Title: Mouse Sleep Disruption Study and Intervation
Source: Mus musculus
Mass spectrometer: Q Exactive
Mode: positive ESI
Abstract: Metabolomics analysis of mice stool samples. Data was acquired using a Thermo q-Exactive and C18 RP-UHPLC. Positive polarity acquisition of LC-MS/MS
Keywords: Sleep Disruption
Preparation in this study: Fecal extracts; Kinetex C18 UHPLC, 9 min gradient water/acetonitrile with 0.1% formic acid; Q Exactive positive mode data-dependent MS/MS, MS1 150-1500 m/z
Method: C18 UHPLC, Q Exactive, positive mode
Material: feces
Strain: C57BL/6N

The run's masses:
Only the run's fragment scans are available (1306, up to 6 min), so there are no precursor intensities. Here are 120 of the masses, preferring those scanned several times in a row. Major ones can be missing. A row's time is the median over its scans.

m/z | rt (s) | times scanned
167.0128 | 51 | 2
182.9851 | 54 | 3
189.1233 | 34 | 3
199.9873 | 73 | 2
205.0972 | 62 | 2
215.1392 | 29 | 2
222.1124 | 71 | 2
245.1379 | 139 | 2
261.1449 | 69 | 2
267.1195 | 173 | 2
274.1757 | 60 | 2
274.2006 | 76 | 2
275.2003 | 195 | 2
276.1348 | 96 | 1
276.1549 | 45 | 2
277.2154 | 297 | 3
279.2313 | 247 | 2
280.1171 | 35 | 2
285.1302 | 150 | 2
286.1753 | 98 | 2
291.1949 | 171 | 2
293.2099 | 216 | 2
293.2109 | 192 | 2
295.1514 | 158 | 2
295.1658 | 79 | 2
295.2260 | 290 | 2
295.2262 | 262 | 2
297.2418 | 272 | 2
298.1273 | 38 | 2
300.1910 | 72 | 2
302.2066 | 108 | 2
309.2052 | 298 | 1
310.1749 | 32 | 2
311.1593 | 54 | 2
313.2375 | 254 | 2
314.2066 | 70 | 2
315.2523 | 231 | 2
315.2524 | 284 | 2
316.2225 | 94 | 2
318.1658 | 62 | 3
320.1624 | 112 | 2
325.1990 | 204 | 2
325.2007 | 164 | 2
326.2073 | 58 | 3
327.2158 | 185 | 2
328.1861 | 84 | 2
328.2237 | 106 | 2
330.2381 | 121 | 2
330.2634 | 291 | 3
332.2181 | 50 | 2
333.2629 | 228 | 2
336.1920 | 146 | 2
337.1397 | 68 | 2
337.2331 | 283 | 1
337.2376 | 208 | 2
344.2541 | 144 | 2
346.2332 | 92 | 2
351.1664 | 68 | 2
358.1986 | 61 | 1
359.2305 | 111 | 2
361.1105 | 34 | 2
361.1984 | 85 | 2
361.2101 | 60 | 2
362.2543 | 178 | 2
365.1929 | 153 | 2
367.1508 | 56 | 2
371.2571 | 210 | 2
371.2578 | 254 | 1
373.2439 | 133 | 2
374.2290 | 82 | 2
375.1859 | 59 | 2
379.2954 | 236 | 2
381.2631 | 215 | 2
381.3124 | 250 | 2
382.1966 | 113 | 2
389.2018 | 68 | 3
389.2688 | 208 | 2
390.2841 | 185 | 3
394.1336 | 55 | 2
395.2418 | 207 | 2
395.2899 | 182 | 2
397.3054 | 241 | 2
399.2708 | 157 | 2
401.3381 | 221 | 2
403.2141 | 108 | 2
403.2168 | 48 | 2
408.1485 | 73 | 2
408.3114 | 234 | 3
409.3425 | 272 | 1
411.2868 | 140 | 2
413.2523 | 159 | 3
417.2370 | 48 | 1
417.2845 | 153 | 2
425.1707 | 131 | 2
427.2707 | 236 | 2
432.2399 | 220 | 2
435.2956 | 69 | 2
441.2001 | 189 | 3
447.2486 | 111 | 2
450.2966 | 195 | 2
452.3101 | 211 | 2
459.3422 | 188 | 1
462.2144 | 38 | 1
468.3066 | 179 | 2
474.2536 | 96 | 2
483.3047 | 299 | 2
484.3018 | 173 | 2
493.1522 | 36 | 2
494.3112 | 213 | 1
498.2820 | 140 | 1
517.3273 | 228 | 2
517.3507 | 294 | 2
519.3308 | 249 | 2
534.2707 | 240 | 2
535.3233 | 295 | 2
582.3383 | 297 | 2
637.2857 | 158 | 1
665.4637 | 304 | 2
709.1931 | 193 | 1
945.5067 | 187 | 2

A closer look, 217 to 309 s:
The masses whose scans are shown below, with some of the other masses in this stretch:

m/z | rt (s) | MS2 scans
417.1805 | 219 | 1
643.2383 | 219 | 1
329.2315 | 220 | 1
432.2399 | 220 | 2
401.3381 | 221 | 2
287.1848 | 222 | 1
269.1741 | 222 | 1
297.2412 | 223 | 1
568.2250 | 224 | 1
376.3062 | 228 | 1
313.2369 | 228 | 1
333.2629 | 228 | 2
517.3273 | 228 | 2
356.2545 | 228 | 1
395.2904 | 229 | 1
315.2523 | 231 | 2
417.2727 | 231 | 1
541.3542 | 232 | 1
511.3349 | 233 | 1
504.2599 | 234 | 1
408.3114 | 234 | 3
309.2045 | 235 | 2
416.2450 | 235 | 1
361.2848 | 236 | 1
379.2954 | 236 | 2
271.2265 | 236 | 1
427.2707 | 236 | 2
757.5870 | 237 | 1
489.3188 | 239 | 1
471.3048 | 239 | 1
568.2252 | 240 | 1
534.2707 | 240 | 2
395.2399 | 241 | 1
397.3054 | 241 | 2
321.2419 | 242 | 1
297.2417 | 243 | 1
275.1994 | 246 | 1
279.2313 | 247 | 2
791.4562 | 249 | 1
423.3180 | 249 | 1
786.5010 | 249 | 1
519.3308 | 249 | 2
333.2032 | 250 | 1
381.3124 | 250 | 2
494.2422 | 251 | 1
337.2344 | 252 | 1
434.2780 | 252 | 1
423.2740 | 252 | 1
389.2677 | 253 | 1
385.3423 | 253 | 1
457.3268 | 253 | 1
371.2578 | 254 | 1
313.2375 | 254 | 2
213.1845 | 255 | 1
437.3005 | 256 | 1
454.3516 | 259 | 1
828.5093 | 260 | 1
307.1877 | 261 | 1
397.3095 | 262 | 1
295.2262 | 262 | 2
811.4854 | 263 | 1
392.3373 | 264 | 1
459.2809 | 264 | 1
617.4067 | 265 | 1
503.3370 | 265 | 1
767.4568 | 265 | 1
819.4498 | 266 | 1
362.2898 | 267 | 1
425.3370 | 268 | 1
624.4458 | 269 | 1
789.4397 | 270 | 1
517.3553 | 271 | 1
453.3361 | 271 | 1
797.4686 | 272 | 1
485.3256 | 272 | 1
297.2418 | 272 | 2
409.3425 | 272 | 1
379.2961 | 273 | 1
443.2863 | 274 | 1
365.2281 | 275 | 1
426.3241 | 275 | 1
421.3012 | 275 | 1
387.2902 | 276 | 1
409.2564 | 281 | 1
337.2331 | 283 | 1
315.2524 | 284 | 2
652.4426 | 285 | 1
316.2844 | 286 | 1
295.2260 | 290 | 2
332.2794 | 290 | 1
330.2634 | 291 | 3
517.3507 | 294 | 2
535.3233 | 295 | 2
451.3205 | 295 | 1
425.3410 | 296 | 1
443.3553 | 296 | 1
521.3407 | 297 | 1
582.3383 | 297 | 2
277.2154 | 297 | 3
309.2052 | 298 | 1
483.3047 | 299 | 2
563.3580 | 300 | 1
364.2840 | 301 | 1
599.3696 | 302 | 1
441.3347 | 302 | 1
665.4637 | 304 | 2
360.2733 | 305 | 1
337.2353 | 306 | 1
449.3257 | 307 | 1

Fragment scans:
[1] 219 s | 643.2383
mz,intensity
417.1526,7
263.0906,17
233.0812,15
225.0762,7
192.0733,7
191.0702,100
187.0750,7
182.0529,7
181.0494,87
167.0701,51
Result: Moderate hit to HDPP-syringaresinol, COc1cc(C(=O)C(CO)Oc2c(OC)cc(C3OCC4C(c5cc(OC)c(O)c(OC)c5)OCC34)cc2OC)cc(OC)c1O; C33H38O13 as [M+H]+. The formula is firmer than the structure.
Peaks: 167.0701 = C9H11O3+ | 181.0494 = C9H9O4+ | 187.0750 = C12H11O2+ | 191.0702 = C11H11O3+ | 225.0762 = C11H13O5+ | 233.0812 = C13H13O4+ | 263.0906 = C14H15O5+ | 417.1526 = C22H25O8+

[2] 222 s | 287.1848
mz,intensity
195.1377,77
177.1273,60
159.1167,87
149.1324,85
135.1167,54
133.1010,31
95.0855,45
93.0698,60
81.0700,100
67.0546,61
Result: Composition C15H27O5+; not identified further.
Peaks: 67.0546 = C5H7+ | 81.0700 = C6H9+ | 93.0698 = C7H9+ (C8H18O5 lost) | 95.0855 = C7H11+ (C8H16O5 lost) | 133.1010 = C10H13+ | 135.1167 = C10H15+ (C5H12O5 lost) | 149.1324 = C11H17+ (C4H10O5 lost) | 159.1167 = C12H15+ | 177.1273 = C12H17O+ | 195.1377 = C12H19O2+ (C3H8O3 lost)

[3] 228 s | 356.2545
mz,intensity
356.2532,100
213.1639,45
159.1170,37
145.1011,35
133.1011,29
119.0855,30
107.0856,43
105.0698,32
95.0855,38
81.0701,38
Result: Best ion formula, uncertain: C21H35NNaO2+. Another ion of the same compound would help confirm this.
Peaks: 81.0701 = C6H9+ | 95.0855 = C7H11+ | 105.0698 = C8H9+ | 107.0856 = C8H11+ | 119.0855 = C9H11+ | 133.1011 = C10H13+ | 145.1011 = C11H13+ | 159.1170 = C12H15+ (C9H20NNaO2 lost) | 213.1639 = C16H21+ | 356.2532 = C21H35NNaO2+ precursor

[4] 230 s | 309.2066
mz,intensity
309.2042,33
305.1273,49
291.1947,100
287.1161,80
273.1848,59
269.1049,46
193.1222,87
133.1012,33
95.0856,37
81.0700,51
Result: Composition C18H29O4+; not identified further.
Peaks: 81.0700 = C6H9+ | 95.0856 = C7H11+ | 133.1012 = C10H13+ (C8H16O4 lost) | 193.1222 = C12H17O2+ (C6H12O2 lost) | 273.1848 = C18H25O2+ (2 H2O lost) | 291.1947 = C18H27O3+ (H2O lost) | 309.2042 = C18H29O4+ precursor

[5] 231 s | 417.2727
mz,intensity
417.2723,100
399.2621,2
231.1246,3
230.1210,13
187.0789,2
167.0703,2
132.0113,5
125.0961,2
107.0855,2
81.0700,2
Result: Best ion formula, uncertain: C22H38N2NaO4+. Another ion of the same compound would help confirm this.

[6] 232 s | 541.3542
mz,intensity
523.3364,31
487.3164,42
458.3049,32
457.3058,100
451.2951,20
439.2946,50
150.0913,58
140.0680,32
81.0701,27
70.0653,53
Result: By mass alone: 81.0701 C6H9+, 70.0653 C4H8N+. Often a marker: 70.0653 (proline immonium); isomers are possible.

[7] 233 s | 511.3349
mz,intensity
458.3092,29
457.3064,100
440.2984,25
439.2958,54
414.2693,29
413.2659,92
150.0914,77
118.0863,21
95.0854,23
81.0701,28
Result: Best ion formula, uncertain: C27H47N2O7+. This scan alone may not settle the call.
Peaks: 81.0701 = C6H9+ | 95.0854 = C7H11+ | 118.0863 = C5H12NO2+ | 150.0914 = C9H12NO+ | 439.2958 = C27H39N2O3+ | 457.3064 = C27H41N2O4+ (3 H2O lost)

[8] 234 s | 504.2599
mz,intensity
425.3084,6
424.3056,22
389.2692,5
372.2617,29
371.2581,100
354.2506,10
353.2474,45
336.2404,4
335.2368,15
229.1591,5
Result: Best ion formula, uncertain: C24H42NO8S+.

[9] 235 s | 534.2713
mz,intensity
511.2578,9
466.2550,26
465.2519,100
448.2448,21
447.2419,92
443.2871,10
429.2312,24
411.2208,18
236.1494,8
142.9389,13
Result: Ranked ion formulas (unconfirmed): C25H44NO9S+, score 0.10.

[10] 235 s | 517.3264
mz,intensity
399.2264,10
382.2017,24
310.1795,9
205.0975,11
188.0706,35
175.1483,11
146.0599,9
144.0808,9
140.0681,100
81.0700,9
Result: Best ion formula, uncertain: C29H45N2O6+. This scan alone may not settle the call. Much of the strong signal is not assigned to this ion.

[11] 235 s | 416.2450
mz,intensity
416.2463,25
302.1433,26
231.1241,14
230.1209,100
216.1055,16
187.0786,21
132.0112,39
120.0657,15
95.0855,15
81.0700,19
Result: Best ion formula, uncertain: C21H38NO5S+. This scan alone may not settle the call.
Peaks: 81.0700 = C6H9+ | 95.0855 = C7H11+ | 120.0657 = C4H10NO3+ | 132.0112 = C4H6NO2S+ | 187.0786 = C9H15O2S+ | 216.1055 = C10H18NO2S+ | 230.1209 = C11H20NO2S+ (C10H18O3 lost) | 302.1433 = C14H24NO4S+ (C7H14O lost) | 416.2463 = C21H38NO5S+ precursor

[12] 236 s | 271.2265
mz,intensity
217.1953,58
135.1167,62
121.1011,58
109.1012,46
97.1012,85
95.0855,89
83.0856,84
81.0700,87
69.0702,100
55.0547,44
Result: Composition C16H31O3+; not identified further. Class: Fatty Acyls.
Peaks: 55.0547 = C4H7+ | 69.0702 = C5H9+ | 81.0700 = C6H9+ (C10H22O3 lost) | 83.0856 = C6H11+ (C10H20O3 lost) | 95.0855 = C7H11+ (C9H20O3 lost) | 97.1012 = C7H13+ (C9H18O3 lost) | 109.1012 = C8H13+ (C8H18O3 lost) | 135.1167 = C10H15+ | 217.1953 = C16H25+ (3 H2O lost)

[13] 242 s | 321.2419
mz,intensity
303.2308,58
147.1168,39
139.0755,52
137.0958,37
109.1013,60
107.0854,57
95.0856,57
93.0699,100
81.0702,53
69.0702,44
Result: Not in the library, but it fragments like FA 18:4 offset by +44.0262 = +C2H4O. That gives C20H32O3 ([M+H]+). The formula is firmer than the structure.
Peaks: 69.0702 = C5H9+ | 81.0702 = C6H9+ | 93.0699 = C7H9+ | 95.0856 = C7H11+ | 107.0854 = C8H11+ | 109.1013 = C8H13+ | 137.0958 = C9H13O+ (C11H20O2 lost) | 139.0755 = C8H11O2+ (C12H22O lost) | 147.1168 = C11H15+ (C9H18O3 lost) | 303.2308 = C20H31O2+ (H2O lost)

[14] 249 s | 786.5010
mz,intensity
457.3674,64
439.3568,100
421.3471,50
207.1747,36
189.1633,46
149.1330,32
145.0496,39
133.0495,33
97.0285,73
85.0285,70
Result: Likely formula C41H68O13 ([M+NH4]+, ion C41H72NO13+). Class: Prenol lipids.
Peaks: 85.0285 = C4H5O2+ | 97.0285 = C5H5O2+ | 133.0495 = C5H9O4+ | 145.0496 = C6H9O4+ | 149.1330 = C11H17+ | 189.1633 = C14H21+ | 207.1747 = C14H23O+ | 421.3471 = C30H45O+ | 439.3568 = C30H47O2+ | 457.3674 = C30H49O3+

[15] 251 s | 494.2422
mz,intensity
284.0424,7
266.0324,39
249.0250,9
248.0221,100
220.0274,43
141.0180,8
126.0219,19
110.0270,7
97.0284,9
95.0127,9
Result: By mass alone: 95.0127 C5H3O2+. Ranked ion formulas (unconfirmed): C22H40NO9S+, score 0.20.

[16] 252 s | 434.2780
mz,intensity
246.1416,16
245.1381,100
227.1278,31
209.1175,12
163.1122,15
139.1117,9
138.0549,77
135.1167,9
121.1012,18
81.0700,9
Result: Composition C21H40NO8+; not identified further.
Peaks: 81.0700 = C6H9+ | 135.1167 = C10H15+ | 139.1117 = C9H15O+ | 163.1122 = C11H15O+ | 209.1175 = C12H17O3+ | 227.1278 = C12H19O4+ | 245.1381 = C12H21O5+ (C9H19NO3 lost)

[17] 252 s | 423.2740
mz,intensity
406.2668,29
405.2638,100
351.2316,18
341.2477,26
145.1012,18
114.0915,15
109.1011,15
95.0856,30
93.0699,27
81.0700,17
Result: Likely formula C24H38O6 ([M+H]+, ion C24H39O6+).
Peaks: 81.0700 = C6H9+ | 93.0699 = C7H9+ | 95.0856 = C7H11+ | 109.1011 = C8H13+ | 145.1012 = C11H13+ | 341.2477 = C23H33O2+ | 351.2316 = C24H31O2+ | 405.2638 = C24H37O5+ (H2O lost)

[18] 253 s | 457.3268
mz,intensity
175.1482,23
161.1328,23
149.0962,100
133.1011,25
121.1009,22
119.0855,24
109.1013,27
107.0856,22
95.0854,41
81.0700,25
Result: Composition C29H45O4+; not identified further.
Peaks: 81.0700 = C6H9+ | 95.0854 = C7H11+ | 107.0856 = C8H11+ | 109.1013 = C8H13+ | 119.0855 = C9H11+ | 133.1011 = C10H13+ | 149.0962 = C10H13O+ | 161.1328 = C12H17+ | 175.1482 = C13H19+

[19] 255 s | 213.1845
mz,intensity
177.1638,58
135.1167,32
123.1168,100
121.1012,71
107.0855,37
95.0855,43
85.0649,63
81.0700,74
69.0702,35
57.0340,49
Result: Likely formula C13H24O2 ([M+H]+, ion C13H25O2+).
Peaks: 57.0340 = C3H5O+ (C10H20O lost) | 69.0702 = C5H9+ (C8H16O2 lost) | 81.0700 = C6H9+ (C7H16O2 lost) | 85.0649 = C5H9O+ (C8H16O lost) | 95.0855 = C7H11+ (C6H14O2 lost) | 107.0855 = C8H11+ | 123.1168 = C9H15+ (C4H10O2 lost) | 135.1167 = C10H15+ | 177.1638 = C13H21+ (2 H2O lost)

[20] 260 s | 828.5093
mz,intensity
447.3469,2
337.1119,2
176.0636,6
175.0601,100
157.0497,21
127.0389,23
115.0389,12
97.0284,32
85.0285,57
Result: Likely formula C43H70O14 ([M+NH4]+, ion C43H74NO14+).
Peaks: 85.0285 = C4H5O2+ | 97.0284 = C5H5O2+ | 115.0389 = C5H7O3+ | 127.0389 = C6H7O3+ | 157.0497 = C7H9O4+ | 175.0601 = C7H11O5+

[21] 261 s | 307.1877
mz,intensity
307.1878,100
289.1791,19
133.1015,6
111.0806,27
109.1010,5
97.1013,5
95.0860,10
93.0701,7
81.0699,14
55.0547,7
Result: By mass alone: 109.1010 C8H13+, 97.1013 C7H13+, 95.0860 C7H11+, 93.0701 C7H9+, 81.0699 C6H9+, 55.0547 C4H7+. Ranked ion formulas (unconfirmed): C16H28NaO4+, score 0.23.

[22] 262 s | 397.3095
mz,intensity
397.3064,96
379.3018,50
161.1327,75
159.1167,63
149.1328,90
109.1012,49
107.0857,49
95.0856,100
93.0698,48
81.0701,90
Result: By mass alone: 161.1327 C12H17+, 159.1167 C12H15+, 149.1328 C11H17+, 109.1012 C8H13+, 107.0857 C8H11+, 95.0856 C7H11+, 93.0698 C7H9+, 81.0701 C6H9+.

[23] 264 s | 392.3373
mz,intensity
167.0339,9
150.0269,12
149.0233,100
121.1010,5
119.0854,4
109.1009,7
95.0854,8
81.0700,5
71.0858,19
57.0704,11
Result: By mass alone: 109.1009 C8H13+, 95.0854 C7H11+, 81.0700 C6H9+, 71.0858 C5H11+, 57.0704 C4H9+.

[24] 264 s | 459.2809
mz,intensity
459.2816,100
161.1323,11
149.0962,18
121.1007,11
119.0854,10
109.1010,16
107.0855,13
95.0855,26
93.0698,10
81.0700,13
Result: Best ion formula, uncertain: C24H40N2NaO5+. Another ion of the same compound would help confirm this.
Peaks: 81.0700 = C6H9+ | 93.0698 = C7H9+ | 95.0855 = C7H11+ | 107.0855 = C8H11+ | 109.1010 = C8H13+ | 119.0854 = C9H11+ | 149.0962 = C10H13O+ | 161.1323 = C12H17+ | 459.2816 = C24H40N2NaO5+ precursor

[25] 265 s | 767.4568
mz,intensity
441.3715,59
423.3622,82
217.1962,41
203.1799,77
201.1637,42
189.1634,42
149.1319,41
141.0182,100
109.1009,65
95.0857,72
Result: [M+H]+ of C41H66O13; probably Soyasaponin IV, CC1(C)CC(O)C2(C)CCC3(C)C(=CCC4C5(C)CCC(OC6OC(C(=O)O)C(O)C(O)C6OC6OCC(O)C(O)C6O)C(C)(CO)C5CCC43C)C2C1 or a near isomer.
Peaks: 95.0857 = C7H11+ | 109.1009 = C8H13+ | 141.0182 = C6H5O4+ | 149.1319 = C11H17+ | 189.1634 = C14H21+ | 201.1637 = C15H21+ | 203.1799 = C15H23+ | 217.1962 = C16H25+ | 423.3622 = C30H47O+ | 441.3715 = C30H49O2+
Structure candidates for C41H66O13 [M+H]+, most likely first: Soyasaponin IV, CC1(C)CC(O)C2(C)CCC3(C)C(=CCC4C5(C)CCC(OC6OC(C(=O)O)C(O)C(O)C6OC6OCC(O)C(O)C6O)C(C)(CO)C5CCC43C)C2C1 (17%) | something else (83%)

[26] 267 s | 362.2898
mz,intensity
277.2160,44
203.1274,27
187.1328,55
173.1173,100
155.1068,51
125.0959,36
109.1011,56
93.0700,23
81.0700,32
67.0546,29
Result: Likely formula C19H36O5 ([M+NH4]+, ion C19H40NO5+).
Peaks: 67.0546 = C5H7+ | 81.0700 = C6H9+ | 93.0700 = C7H9+ | 109.1011 = C8H13+ | 125.0959 = C8H13O+ | 155.1068 = C9H15O2+ | 173.1173 = C9H17O3+ (C10H23NO2 lost) | 187.1328 = C10H19O3+ (C9H21NO2 lost) | 203.1274 = C10H19O4+ (C9H21NO lost) | 277.2160 = C18H29O2+

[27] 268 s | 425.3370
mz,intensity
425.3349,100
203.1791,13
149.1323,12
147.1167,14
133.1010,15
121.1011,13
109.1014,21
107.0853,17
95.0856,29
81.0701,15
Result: Best ion formula, uncertain: C24H45N2O4+. Another ion of the same compound would help confirm this.
Peaks: 81.0701 = C6H9+ | 95.0856 = C7H11+ | 107.0853 = C8H11+ | 109.1014 = C8H13+ | 133.1010 = C10H13+ | 147.1167 = C11H15+ | 149.1323 = C11H17+ | 203.1791 = C15H23+ | 425.3349 = C24H45N2O4+ precursor

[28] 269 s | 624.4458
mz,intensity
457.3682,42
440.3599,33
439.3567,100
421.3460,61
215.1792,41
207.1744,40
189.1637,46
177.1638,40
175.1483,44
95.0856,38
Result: Likely formula C35H58O8 ([M+NH4]+, ion C35H62NO8+). Class: Prenol lipids.
Peaks: 95.0856 = C7H11+ | 175.1483 = C13H19+ | 177.1638 = C13H21+ | 189.1637 = C14H21+ | 207.1744 = C14H23O+ | 215.1792 = C16H23+ | 457.3682 = C30H49O3+ (C5H13NO5 lost)
Structure candidates for C35H58O8 [M+NH4]+, most likely first: CC1(C)CC2C3=CCC4C5(C)CCC(O)C(C)(CO)C5CCC4(C)C3(C)CCC2(C)C(OC2OCC(O)C(O)C2O)C1O (13%) | CC1(C)CC2C3=CCC4C5(C)CCC(O)C(C)(CO)C5CCC4(C)C3(C)CCC2(C)C(O)C1OC1OCC(O)C(O)C1O (5%) | something else (82%)

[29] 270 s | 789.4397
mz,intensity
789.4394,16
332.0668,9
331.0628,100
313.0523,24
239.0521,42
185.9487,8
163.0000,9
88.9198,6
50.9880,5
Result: Elutes with scan 25, and the two masses fit one molecule, C41H66O13, as [M+H]+ there and [M+Na]+ here. The ion is then C41H66NaO13+.
Peaks: 163.0000 = C6H4NaO4+ | 239.0521 = C9H12NaO6+ | 313.0523 = C11H14NaO9+ | 331.0628 = C11H16NaO10+ | 789.4394 = C41H66NaO13+ precursor

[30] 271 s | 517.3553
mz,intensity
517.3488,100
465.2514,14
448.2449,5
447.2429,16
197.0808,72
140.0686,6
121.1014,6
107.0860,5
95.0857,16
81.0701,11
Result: Best ion formula, uncertain: C31H49O6+. This scan alone may not settle the call.
Peaks: 81.0701 = C6H9+ | 95.0857 = C7H11+ | 107.0860 = C8H11+ | 197.0808 = C10H13O4+ | 517.3488 = C31H49O6+ precursor

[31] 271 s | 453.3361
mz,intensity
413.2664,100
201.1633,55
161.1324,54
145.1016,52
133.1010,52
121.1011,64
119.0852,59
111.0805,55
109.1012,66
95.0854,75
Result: Composition C30H45O3+; not identified further.
Peaks: 95.0854 = C7H11+ | 109.1012 = C8H13+ | 111.0805 = C7H11O+ | 119.0852 = C9H11+ | 133.1010 = C10H13+ | 145.1016 = C11H13+ | 161.1324 = C12H17+ | 201.1633 = C15H21+

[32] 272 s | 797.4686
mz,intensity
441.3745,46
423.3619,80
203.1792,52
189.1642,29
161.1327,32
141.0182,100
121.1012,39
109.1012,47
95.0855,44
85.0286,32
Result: [M+H]+ of C42H68O14; a weak lead is Soyasaponin III, CC1(C)CC(O)C2(C)CCC3(C)C(=CCC4C5(C)CCC(OC6OC(C(=O)O)C(O)C(O)C6OC6OC(CO)C(O)C(O)C6O)C(C)(CO)C5CCC43C)C2C1 or something close to it.
Peaks: 85.0286 = C4H5O2+ | 95.0855 = C7H11+ | 109.1012 = C8H13+ | 141.0182 = C6H5O4+ | 161.1327 = C12H17+ | 189.1642 = C14H21+ | 203.1792 = C15H23+ | 423.3619 = C30H47O+ | 441.3745 = C30H49O2+
Structure candidates for C42H68O14 [M+H]+, most likely first: Soyasaponin III, CC1(C)CC(O)C2(C)CCC3(C)C(=CCC4C5(C)CCC(OC6OC(C(=O)O)C(O)C(O)C6OC6OC(CO)C(O)C(O)C6O)C(C)(CO)C5CCC43C)C2C1 (29%) | something else (71%)

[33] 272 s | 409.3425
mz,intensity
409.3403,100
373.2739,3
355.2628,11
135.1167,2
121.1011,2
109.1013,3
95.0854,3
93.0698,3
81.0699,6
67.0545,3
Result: Best ion formula, uncertain: C24H45N2O3+. This scan alone may not settle the call.
Peaks: 67.0545 = C5H7+ | 81.0699 = C6H9+ | 93.0698 = C7H9+ | 95.0854 = C7H11+ | 109.1013 = C8H13+ | 135.1167 = C10H15+ | 409.3403 = C24H45N2O3+ precursor

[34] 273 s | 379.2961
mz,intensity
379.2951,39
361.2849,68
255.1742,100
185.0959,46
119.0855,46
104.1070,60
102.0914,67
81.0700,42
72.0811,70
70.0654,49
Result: Likely formula C22H38N2O3 ([M+H]+, ion C22H39N2O3+).
Peaks: 70.0654 = C4H8N+ | 72.0811 = C4H10N+ | 81.0700 = C6H9+ | 102.0914 = C5H12NO+ | 104.1070 = C5H14NO+ | 119.0855 = C9H11+ | 185.0959 = C13H13O+ | 361.2849 = C22H37N2O2+ (H2O lost) | 379.2951 = C22H39N2O3+ precursor

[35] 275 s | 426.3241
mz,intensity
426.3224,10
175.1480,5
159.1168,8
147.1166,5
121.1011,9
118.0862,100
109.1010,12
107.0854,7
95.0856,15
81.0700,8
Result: Best ion formula, uncertain: C24H44NO5+. This scan alone may not settle the call.
Peaks: 81.0700 = C6H9+ | 95.0856 = C7H11+ | 107.0854 = C8H11+ | 109.1010 = C8H13+ | 147.1166 = C11H15+ | 159.1168 = C12H15+ | 175.1480 = C13H19+ | 426.3224 = C24H44NO5+ precursor

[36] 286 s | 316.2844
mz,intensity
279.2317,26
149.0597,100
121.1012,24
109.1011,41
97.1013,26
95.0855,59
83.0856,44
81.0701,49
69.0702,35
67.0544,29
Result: Best ion formula, uncertain: C18H38NO3+.
Peaks: 67.0544 = C5H7+ | 69.0702 = C5H9+ | 81.0701 = C6H9+ | 83.0856 = C6H11+ | 95.0855 = C7H11+ | 97.1013 = C7H13+ | 109.1011 = C8H13+

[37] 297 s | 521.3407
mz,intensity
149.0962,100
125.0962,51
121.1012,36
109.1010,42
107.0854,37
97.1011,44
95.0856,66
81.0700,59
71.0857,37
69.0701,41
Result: A weak lead: LPC 18:2, C26H50NO7P, [M+H]+. The selected precursor is its M+1 isotope peak.

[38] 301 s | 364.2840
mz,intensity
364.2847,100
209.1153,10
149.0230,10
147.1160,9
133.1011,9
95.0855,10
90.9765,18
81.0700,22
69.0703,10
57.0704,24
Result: Likely formula C22H34O3 ([M+NH4]+, ion C22H38NO3+).
Peaks: 57.0704 = C4H9+ | 69.0703 = C5H9+ | 81.0700 = C6H9+ | 95.0855 = C7H11+ | 133.1011 = C10H13+ | 147.1160 = C11H15+ | 149.0230 = C8H5O3+ | 364.2847 = C22H38NO3+ precursor

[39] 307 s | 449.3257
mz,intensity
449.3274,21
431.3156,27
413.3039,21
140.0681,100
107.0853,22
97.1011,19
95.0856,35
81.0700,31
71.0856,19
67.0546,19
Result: Likely formula C27H44O5 ([M+H]+, ion C27H45O5+). This scan alone may not settle the call.
Peaks: 67.0546 = C5H7+ | 71.0856 = C5H11+ | 81.0700 = C6H9+ | 95.0856 = C7H11+ | 97.1011 = C7H13+ | 107.0853 = C8H11+ | 413.3039 = C27H41O3+ (2 H2O lost) | 431.3156 = C27H43O4+ (H2O lost) | 449.3274 = C27H45O5+ precursor

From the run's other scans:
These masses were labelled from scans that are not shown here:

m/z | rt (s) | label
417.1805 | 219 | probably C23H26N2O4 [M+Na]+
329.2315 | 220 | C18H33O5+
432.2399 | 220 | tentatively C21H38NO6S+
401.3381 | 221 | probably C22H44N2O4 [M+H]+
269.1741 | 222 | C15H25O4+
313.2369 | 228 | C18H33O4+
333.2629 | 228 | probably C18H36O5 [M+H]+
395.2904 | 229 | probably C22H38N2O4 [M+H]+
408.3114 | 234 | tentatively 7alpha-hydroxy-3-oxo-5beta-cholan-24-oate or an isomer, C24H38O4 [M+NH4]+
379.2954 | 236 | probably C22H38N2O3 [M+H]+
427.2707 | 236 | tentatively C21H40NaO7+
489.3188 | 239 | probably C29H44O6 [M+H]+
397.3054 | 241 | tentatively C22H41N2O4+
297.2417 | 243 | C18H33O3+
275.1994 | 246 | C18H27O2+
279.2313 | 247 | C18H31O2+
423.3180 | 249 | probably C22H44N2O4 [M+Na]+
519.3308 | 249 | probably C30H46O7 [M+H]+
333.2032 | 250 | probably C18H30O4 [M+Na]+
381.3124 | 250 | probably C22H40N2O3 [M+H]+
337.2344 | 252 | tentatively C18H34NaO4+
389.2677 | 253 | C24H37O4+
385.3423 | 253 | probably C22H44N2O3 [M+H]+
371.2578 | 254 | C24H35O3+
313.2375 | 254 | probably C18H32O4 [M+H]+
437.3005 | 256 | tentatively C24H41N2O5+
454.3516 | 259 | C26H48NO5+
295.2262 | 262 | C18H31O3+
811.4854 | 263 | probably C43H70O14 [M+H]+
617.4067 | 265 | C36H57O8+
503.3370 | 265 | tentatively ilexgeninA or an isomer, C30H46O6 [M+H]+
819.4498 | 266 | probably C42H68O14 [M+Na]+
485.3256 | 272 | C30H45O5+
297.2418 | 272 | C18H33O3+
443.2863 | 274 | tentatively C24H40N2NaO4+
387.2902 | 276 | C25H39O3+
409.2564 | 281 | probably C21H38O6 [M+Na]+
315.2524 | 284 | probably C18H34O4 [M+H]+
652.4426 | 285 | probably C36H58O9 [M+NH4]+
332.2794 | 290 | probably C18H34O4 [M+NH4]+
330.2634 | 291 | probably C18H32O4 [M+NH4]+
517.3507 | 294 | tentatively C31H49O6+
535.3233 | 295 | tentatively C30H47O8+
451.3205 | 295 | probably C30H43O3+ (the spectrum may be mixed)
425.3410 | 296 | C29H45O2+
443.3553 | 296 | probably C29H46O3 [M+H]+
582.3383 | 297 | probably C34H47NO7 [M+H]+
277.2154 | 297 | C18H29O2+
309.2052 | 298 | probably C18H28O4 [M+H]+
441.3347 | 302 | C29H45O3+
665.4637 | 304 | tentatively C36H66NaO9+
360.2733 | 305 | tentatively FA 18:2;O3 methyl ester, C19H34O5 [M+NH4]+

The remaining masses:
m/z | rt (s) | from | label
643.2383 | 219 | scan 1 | tentatively HDPP-syringaresinol or an isomer, C33H38O13 [M+H]+
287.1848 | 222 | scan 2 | C15H27O5+
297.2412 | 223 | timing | probably [M+H-2H2O]+ of the molecule that gives 333.2629 (C18H36O5)
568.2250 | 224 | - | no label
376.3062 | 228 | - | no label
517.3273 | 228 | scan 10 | tentatively C29H45N2O6+ (the spectrum may be mixed)
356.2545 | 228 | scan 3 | tentatively C21H35NNaO2+
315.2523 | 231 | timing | probably [M+H-H2O]+ of the molecule that gives 333.2629 (C18H36O5)
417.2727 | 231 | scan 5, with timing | probably [M+Na]+ of the molecule that gives 395.2904 (C22H38N2O4)
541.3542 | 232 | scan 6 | no label
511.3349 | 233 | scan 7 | tentatively C27H47N2O7+
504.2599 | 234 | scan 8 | tentatively C24H42NO8S+
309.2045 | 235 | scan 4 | C18H29O4+
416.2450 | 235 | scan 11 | tentatively C21H38NO5S+
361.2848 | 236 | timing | probably [M+H-H2O]+ of the molecule that gives 379.2954 (C22H38N2O3)
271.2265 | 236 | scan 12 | C16H31O3+
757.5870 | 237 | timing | probably [2M+H]+ of the molecule that gives 379.2954 (C22H38N2O3)
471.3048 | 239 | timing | probably [M+H-H2O]+ of the molecule that gives 489.3188 (C29H44O6)
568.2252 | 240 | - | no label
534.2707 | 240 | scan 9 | no label
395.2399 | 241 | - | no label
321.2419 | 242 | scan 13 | probably C20H32O3 [M+H]+
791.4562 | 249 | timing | probably [M+Na]+ of the molecule that gives 786.5010 (C41H68O13)
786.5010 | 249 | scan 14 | probably C41H68O13 [M+NH4]+
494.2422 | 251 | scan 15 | no label
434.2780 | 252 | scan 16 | C21H40NO8+
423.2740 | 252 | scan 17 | probably C24H38O6 [M+H]+
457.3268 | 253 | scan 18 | C29H45O4+
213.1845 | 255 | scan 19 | probably C13H24O2 [M+H]+
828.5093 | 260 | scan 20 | probably C43H70O14 [M+NH4]+
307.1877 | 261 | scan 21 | no label
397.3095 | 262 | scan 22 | no label
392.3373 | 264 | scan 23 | no label
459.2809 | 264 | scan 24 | tentatively C24H40N2NaO5+
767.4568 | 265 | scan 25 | likely Soyasaponin IV or an isomer, C41H66O13 [M+H]+
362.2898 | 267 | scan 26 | probably C19H36O5 [M+NH4]+
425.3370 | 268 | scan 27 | tentatively C24H45N2O4+
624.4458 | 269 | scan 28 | probably C35H58O8 [M+NH4]+
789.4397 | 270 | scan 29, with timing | probably [M+Na]+ of the molecule that gives 767.4568 (likely Soyasaponin IV or an isomer)
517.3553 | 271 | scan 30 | tentatively C31H49O6+
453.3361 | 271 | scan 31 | C30H45O3+
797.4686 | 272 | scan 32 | tentatively Soyasaponin III or an isomer, C42H68O14 [M+H]+
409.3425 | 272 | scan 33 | tentatively C24H45N2O3+
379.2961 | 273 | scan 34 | probably C22H38N2O3 [M+H]+
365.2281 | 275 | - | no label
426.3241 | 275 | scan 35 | tentatively C24H44NO5+
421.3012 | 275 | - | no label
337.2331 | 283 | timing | probably [M+Na]+ of the molecule that gives 315.2524 (C18H34O4)
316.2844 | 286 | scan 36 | tentatively C18H38NO3+
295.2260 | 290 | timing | probably [M+H-H2O]+ of the molecule that gives 330.2634 (C18H32O4)
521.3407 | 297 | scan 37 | perhaps an isotope peak of C26H51NO7P+
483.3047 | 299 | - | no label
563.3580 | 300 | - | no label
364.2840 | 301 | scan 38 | probably C22H34O3 [M+NH4]+
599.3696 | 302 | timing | probably [M+NH4]+ of the molecule that gives 582.3383 (C34H47NO7)
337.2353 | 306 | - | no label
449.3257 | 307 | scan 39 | probably C27H44O5 [M+H]+

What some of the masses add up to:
- At 228 s, 3 masses probably come from one molecule, C18H36O5: 333.2629 [M+H]+, 315.2523 [M+H-H2O]+ and 297.2412 [M+H-2H2O]+.
- At 229 s, 2 masses probably come from one molecule, C22H38N2O4: 395.2904 [M+H]+ and 417.2727 [M+Na]+.
- At 236 s, 3 masses probably come from one molecule, C22H38N2O3: 379.2954 [M+H]+, 361.2848 [M+H-H2O]+ and 757.5870 [2M+H]+.
- At 239 s, 2 masses probably come from one molecule, C29H44O6: 489.3188 [M+H]+ and 471.3048 [M+H-H2O]+.
- At 249 s, 2 masses probably come from one molecule, C41H68O13: 786.5010 [M+NH4]+ and 791.4562 [M+Na]+.
- At 265 s, 2 masses probably come from one molecule, likely Soyasaponin IV or an isomer (C41H66O13): 767.4568 [M+H]+ and 789.4397 [M+Na]+.
- At 284 s, 2 masses probably come from one molecule, C18H34O4: 315.2524 [M+H]+ and 337.2331 [M+Na]+.
- At 291 s, 2 masses probably come from one molecule, C18H32O4: 330.2634 [M+NH4]+ and 295.2260 [M+H-H2O]+.
- At 297 s, 2 masses probably come from one molecule, C34H47NO7: 582.3383 [M+H]+ and 599.3696 [M+NH4]+.